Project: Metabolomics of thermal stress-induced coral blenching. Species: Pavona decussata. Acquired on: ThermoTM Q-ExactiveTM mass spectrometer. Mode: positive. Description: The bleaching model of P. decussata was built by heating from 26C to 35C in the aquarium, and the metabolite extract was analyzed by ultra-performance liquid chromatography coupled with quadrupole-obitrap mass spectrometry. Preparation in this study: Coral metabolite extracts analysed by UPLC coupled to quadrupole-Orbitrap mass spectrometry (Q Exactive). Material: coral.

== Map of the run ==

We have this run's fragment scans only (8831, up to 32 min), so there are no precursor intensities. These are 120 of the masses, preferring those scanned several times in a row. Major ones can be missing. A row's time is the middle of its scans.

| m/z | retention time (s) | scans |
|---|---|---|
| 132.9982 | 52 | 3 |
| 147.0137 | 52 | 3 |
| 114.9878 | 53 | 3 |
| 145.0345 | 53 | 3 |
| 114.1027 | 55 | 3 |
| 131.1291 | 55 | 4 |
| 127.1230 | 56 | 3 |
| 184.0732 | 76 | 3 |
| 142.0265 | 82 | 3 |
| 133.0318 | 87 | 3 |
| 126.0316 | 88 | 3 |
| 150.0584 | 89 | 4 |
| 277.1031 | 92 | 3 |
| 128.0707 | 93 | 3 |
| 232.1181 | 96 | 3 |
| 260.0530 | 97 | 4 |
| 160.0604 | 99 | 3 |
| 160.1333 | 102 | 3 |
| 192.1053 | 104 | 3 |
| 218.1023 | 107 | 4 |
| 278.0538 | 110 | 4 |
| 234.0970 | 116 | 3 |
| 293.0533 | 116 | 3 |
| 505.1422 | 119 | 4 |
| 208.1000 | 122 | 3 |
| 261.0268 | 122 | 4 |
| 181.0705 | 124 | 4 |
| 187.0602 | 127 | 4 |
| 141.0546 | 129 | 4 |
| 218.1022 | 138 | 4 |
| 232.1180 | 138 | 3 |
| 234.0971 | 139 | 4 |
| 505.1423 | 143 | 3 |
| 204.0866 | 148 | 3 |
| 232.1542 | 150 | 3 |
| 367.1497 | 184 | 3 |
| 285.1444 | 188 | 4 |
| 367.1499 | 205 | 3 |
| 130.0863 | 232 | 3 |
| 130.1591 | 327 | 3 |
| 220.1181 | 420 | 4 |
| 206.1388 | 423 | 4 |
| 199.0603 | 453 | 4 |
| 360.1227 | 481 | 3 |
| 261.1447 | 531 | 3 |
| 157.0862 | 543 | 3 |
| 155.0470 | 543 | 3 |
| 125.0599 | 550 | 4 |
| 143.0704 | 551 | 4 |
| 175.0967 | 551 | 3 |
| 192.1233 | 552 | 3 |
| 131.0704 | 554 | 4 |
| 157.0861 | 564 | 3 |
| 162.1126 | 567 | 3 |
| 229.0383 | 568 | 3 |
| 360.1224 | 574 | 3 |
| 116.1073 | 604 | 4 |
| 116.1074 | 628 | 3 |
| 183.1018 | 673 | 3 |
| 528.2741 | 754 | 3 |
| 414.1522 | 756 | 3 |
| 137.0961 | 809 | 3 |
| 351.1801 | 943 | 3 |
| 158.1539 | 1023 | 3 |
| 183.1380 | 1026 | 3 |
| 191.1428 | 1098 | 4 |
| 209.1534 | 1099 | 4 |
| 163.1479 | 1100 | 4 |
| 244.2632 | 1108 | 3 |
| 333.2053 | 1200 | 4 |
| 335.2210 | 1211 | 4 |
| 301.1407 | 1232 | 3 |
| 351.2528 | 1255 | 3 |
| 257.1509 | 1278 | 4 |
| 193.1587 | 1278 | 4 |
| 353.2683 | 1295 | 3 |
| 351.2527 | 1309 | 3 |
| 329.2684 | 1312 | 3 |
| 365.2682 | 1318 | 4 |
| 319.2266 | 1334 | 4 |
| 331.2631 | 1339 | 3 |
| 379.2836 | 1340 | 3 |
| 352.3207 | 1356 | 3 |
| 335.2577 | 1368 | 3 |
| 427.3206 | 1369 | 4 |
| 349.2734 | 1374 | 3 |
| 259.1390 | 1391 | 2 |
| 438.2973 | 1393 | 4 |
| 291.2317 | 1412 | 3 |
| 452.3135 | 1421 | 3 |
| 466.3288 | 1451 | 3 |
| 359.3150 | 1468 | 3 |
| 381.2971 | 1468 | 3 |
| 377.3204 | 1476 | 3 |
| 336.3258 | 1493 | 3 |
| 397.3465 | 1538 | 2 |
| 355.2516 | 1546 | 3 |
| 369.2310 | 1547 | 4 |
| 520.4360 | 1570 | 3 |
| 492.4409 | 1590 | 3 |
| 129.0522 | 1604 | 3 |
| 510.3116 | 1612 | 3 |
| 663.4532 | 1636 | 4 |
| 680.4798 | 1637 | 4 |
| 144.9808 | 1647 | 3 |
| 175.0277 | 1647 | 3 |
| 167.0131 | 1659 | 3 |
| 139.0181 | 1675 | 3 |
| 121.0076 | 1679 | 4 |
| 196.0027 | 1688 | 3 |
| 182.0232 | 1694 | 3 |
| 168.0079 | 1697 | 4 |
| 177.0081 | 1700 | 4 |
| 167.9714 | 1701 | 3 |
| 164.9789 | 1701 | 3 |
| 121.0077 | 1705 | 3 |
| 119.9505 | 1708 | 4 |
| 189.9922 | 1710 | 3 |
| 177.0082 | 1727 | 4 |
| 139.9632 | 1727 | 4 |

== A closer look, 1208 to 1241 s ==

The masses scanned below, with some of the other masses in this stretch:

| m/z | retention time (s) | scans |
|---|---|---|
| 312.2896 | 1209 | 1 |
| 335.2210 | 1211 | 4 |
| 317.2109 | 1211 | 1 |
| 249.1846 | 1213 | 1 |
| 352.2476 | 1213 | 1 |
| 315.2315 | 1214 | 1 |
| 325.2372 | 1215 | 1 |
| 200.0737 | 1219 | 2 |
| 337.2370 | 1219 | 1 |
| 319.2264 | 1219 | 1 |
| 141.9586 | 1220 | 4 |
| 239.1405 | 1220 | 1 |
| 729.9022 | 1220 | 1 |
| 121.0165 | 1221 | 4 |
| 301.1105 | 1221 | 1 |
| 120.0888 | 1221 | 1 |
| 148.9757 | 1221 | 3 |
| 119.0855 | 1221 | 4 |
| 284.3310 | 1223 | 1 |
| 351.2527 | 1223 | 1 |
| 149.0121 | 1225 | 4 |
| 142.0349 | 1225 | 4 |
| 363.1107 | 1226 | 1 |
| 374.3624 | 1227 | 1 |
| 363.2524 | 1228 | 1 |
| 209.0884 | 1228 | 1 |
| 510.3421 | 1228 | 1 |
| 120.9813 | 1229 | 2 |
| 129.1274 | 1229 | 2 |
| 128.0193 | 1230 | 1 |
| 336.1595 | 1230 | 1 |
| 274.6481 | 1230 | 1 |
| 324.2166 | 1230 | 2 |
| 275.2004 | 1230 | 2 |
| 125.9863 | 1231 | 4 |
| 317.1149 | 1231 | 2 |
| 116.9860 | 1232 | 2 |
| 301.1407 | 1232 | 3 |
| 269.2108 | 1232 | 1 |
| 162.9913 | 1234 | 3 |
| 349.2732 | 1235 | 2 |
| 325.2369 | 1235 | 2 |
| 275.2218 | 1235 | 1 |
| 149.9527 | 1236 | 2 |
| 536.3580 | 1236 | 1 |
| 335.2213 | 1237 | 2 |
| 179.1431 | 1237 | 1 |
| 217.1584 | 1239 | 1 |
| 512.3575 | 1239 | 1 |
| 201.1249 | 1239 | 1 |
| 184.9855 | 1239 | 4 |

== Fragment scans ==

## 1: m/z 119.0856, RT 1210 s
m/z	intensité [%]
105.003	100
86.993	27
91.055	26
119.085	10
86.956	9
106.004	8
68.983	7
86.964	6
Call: Tentative composition C9H11+. May be an in-source fragment. Much of the strong signal is not assigned to this ion.

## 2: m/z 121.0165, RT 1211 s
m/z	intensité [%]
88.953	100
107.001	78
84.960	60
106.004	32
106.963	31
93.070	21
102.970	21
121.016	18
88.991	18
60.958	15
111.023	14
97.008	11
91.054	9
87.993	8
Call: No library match. No formula scored well. Mass differences fit CH4O to 88.991.

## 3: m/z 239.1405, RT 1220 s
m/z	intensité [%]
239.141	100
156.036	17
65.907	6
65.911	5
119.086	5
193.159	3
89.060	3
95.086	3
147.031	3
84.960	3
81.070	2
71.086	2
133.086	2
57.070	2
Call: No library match. No formula scored well. Fragments with one fitting formula: 133.086 C6H13O3+, 119.086 C9H11+, 95.086 C7H11+, 89.060 C4H9O2+, 81.070 C6H9+, 71.086 C5H11+, 57.070 C4H9+.

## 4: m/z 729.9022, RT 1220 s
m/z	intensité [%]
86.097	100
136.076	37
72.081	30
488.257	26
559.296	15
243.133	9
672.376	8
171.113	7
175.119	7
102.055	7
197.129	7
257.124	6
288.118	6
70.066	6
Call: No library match. No formula scored well. Fragments with one fitting formula: 136.076 C8H10NO+, 102.055 C4H8NO2+, 86.097 C5H12N+, 72.081 C4H10N+, 70.066 C4H8N+.

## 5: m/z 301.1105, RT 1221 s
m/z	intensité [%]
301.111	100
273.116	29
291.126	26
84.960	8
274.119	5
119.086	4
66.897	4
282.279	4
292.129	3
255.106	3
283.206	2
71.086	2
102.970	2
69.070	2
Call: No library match. No formula scored well. Mass differences fit CO to 273.116. Fragments with one fitting formula: 119.086 C9H11+, 71.086 C5H11+, 69.070 C5H9+.

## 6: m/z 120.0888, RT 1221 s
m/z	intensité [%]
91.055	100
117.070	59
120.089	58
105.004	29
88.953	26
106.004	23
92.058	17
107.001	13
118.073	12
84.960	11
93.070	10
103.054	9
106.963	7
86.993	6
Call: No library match. No formula scored well.

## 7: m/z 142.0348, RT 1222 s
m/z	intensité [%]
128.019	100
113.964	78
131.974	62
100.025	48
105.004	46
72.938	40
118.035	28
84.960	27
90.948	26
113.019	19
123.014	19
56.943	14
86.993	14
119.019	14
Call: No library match. No formula scored well. Mass differences fit C2H2O to 100.025.

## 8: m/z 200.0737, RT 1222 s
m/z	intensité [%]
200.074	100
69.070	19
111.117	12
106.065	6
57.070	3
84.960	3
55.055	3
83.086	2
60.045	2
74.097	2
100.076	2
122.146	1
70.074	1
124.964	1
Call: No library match. No formula scored well. Fragments with one fitting formula: 106.065 C7H8N+, 100.076 C5H10NO+, 83.086 C6H11+, 74.097 C4H12N+, 69.070 C5H9+, 60.045 C2H6NO+, 57.070 C4H9+, 55.055 C4H7+.

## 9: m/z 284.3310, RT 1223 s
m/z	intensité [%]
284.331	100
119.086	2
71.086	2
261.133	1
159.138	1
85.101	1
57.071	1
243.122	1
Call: Tentative composition C19H42N+.

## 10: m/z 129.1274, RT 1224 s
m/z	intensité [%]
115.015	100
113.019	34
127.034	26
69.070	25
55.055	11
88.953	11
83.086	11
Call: Ion C8H17O+, likely [M+H]+ of C8H16O; structure open. Much of the strong signal is not assigned to this ion.

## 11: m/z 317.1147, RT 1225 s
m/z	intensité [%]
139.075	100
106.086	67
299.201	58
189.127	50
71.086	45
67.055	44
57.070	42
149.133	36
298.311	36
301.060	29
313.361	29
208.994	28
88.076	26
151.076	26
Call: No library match. No formula scored well. Fragments with one fitting formula: 149.133 C11H17+, 106.086 C4H12NO2+, 88.076 C4H10NO+, 71.086 C5H11+, 67.055 C5H7+, 57.070 C4H9+.

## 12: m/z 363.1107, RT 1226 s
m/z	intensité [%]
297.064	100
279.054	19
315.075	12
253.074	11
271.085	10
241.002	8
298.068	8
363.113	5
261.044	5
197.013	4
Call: Reads as metal adduct ion.

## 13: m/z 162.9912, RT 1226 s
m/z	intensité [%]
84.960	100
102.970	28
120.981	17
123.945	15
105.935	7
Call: Reads as inorganic or metal-containing ion.

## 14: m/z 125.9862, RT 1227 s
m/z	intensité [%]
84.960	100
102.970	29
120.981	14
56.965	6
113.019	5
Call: Reads as calcium adduct ion (CaC3H4NO2+).

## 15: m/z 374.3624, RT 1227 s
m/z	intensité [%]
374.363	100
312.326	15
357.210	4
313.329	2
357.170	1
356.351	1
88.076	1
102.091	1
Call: Tentatively 2-[hexadecyl-[2-(2-hydroxyethoxy)ethyl]amino]ethanol, CCCCCCCCCCCCCCCCN(CCO)CCOCCO or a related isomer (C22H47NO3, [M+H]+).
Assigned peaks:
- 374.363 C22H48NO3+ precursor
- 312.326 C20H42NO+ (C2H6O2 lost)
- 102.091 C5H12NO+
- 88.076 C4H10NO+

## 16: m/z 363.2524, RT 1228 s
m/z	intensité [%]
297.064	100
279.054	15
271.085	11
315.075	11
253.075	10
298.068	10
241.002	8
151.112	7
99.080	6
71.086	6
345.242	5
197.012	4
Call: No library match. No formula scored well. Fragments with one fitting formula: 151.112 C10H15O+, 99.080 C6H11O+, 71.086 C5H11+.

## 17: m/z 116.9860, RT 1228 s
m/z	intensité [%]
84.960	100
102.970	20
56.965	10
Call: Reads as inorganic or metal-containing ion.

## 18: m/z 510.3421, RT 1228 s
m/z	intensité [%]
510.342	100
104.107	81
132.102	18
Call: [M+H]+ of C28H47NO7; probably LDGCC 18:4, CCC=CCC=CCC=CCC=CCCCCC(=O)OCC(O)COC(OCC[N+](C)(C)C)C(=O)[O-] or a near isomer. Likely class: Fatty Acyls.
Assigned peaks:
- 510.342 C28H48NO7+ precursor
- 132.102 C6H14NO2+
- 104.107 C5H14NO+

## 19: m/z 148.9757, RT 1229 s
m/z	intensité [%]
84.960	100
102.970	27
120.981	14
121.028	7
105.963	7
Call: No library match. No formula scored well. Mass differences fit CO to 120.981, CH2O2 to 102.970, CH2O2 + H2O to 84.960.

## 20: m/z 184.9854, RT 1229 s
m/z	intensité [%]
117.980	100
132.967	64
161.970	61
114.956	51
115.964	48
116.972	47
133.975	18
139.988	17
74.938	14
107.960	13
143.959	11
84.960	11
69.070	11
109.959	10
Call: Reads as inorganic or metal-containing ion.

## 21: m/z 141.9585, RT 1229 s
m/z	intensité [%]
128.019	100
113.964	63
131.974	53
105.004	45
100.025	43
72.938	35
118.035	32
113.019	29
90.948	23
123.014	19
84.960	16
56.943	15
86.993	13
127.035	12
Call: Reads as iron adduct ion (FeC3H4NO2+).

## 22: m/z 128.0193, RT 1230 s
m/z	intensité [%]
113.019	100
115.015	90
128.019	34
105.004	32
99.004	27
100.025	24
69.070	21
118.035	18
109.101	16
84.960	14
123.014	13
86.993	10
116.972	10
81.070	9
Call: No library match. No formula scored well. Mass differences fit CO to 100.025.

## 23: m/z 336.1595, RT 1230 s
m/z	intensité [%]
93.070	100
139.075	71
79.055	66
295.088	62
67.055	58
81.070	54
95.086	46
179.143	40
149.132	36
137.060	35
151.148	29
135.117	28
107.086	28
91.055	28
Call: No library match. Tentative formulas, best first: C21H22NO3+ 0.86. If C21H22NO3+: fragment formulas: 149.132 C11H17+, 139.075 C8H11O2+, 137.060 C8H9O2+, 135.117 C10H15+, 107.086 C8H11+, 95.086 C7H11+, 93.070 C7H9+, 91.055 C7H7+, 81.070 C6H9+, 79.055 C6H7+, 67.055 C5H7+.

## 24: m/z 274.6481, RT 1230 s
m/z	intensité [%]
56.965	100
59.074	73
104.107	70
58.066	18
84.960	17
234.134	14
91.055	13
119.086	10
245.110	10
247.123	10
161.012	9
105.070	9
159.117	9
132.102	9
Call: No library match. No formula scored well. Fragments with one fitting formula: 58.066 C3H8N+.

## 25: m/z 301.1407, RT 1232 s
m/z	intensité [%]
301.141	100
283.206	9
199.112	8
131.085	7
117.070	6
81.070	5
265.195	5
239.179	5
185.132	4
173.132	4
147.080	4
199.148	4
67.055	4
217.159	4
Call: Tentative composition C16H22NaO4+. This scan alone may not settle the call.
Assigned peaks:
- 301.141 C16H22NaO4+ precursor
- 217.159 C15H21O+ (CHNaO3 lost)
- 199.148 C15H19+
- 199.112 C14H15O+
- 185.132 C14H17+
- 173.132 C13H17+
- 147.080 C10H11O+
- 131.085 C10H11+
- 117.070 C9H9+
- 81.070 C6H9+
- 67.055 C5H7+

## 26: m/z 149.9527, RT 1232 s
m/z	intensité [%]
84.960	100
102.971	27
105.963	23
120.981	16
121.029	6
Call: Reads as inorganic or metal-containing ion.

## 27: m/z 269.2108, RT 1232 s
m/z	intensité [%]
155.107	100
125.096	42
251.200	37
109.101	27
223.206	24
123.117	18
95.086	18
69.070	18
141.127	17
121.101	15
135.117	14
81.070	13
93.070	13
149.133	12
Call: Tentatively the lipid FA 16:2;O (C16H28O3, [M+H]+).
Assigned peaks:
- 251.200 C16H27O2+ (H2O lost)
- 223.206 C15H27O+ (CH2O2 lost)
- 155.107 C9H15O2+
- 149.133 C11H17+
- 141.127 C9H17O+
- 135.117 C10H15+
- 125.096 C8H13O+
- 123.117 C9H15+
- 121.101 C9H13+
- 109.101 C8H13+
- 95.086 C7H11+
- 93.070 C7H9+
- 81.070 C6H9+
- 69.070 C5H9+

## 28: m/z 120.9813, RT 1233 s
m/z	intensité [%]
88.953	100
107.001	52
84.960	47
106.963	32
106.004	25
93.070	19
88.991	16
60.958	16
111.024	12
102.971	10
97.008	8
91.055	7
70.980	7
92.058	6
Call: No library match. No formula scored well. Mass differences fit 2 H2O to 84.960.

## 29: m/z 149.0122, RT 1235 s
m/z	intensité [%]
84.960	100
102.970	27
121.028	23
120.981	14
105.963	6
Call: Reads as calcium adduct ion (CaC3H9O4+).

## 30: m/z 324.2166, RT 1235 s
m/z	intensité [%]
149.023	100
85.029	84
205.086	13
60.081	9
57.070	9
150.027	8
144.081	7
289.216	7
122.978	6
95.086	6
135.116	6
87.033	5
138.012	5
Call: Ion C18H30NO4+, likely [M+NH4]+ of C18H26O4; structure open. Likely class: Benzene and substituted derivatives.
Assigned peaks:
- 149.023 C8H5O3+
- 135.116 C10H15+
- 95.086 C7H11+
- 85.029 C4H5O2+
- 57.070 C4H9+

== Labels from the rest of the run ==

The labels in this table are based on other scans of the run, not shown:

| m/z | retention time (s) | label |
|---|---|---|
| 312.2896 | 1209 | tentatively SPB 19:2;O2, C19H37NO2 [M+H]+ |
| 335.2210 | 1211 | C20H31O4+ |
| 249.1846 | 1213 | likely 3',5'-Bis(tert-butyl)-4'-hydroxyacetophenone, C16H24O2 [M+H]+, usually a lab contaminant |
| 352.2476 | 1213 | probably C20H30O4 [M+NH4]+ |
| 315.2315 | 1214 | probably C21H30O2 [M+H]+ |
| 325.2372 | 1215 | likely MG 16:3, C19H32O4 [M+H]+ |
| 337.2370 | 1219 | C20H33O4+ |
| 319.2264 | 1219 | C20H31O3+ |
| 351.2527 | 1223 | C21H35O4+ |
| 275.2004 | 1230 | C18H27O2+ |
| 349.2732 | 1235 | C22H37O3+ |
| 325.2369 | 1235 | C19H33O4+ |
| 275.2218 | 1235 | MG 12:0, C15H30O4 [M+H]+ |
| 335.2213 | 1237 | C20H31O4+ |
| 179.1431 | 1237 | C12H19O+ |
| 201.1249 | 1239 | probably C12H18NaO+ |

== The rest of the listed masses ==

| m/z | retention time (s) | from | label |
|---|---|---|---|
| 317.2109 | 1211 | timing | probably [M+H-H2O]+ of the molecule that gives 352.2476 (C20H30O4) |
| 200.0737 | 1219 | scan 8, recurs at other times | not assigned (perhaps background, or a peak's tail) |
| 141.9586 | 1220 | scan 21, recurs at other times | probably an iron adduct ion (perhaps background, or a peak's tail) |
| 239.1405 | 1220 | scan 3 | not assigned |
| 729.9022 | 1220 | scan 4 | not assigned |
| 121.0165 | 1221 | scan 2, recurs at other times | not assigned (perhaps background, or a peak's tail) |
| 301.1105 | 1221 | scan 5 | not assigned |
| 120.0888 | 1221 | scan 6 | not assigned |
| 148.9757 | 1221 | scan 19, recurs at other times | not assigned (perhaps background, or a peak's tail) |
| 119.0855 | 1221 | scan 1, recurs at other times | tentatively C9H11+ (the spectrum may be mixed) (perhaps background, or a peak's tail) |
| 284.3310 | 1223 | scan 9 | tentatively C19H42N+ |
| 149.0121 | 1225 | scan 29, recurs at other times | probably a calcium adduct ion (perhaps background, or a peak's tail) |
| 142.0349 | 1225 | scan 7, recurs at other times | not assigned (perhaps background, or a peak's tail) |
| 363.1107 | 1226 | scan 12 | probably a metal adduct ion |
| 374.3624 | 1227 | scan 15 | tentatively 2-[hexadecyl-[2-(2-hydroxyethoxy)ethyl]amino]ethanol or an isomer, C22H47NO3 [M+H]+, usually a lab contaminant |
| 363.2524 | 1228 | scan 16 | not assigned |
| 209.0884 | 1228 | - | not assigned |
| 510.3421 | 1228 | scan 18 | likely LDGCC 18:4 or an isomer, C28H47NO7 [M+H]+ |
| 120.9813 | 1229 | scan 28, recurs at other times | not assigned (perhaps background, or a peak's tail) |
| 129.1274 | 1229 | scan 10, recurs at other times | probably C8H16O [M+H]+ (the spectrum may be mixed) (perhaps background, or a peak's tail) |
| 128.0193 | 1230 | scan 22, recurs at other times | not assigned (perhaps background, or a peak's tail) |
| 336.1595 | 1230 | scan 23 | not assigned |
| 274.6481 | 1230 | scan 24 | not assigned |
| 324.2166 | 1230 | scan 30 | probably C18H26O4 [M+NH4]+ |
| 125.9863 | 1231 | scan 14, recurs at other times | probably a calcium adduct ion (perhaps background, or a peak's tail) |
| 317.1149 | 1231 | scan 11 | not assigned |
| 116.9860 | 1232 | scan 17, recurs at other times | probably an inorganic or metal-containing ion (perhaps background, or a peak's tail) |
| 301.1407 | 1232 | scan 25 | tentatively C16H22NaO4+ |
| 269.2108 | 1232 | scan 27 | tentatively FA 16:2;O, C16H28O3 [M+H]+ |
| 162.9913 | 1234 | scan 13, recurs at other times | probably an inorganic or metal-containing ion (perhaps background, or a peak's tail) |
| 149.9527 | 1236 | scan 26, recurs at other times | probably an inorganic or metal-containing ion (perhaps background, or a peak's tail) |
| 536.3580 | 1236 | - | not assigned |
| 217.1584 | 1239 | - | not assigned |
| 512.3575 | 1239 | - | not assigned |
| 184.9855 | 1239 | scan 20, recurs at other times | probably an inorganic or metal-containing ion (perhaps background, or a peak's tail) |

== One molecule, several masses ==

- At 1213 s, 2 masses probably come from one molecule, C20H30O4: 352.2476 [M+NH4]+ and 317.2109 [M+H-H2O]+.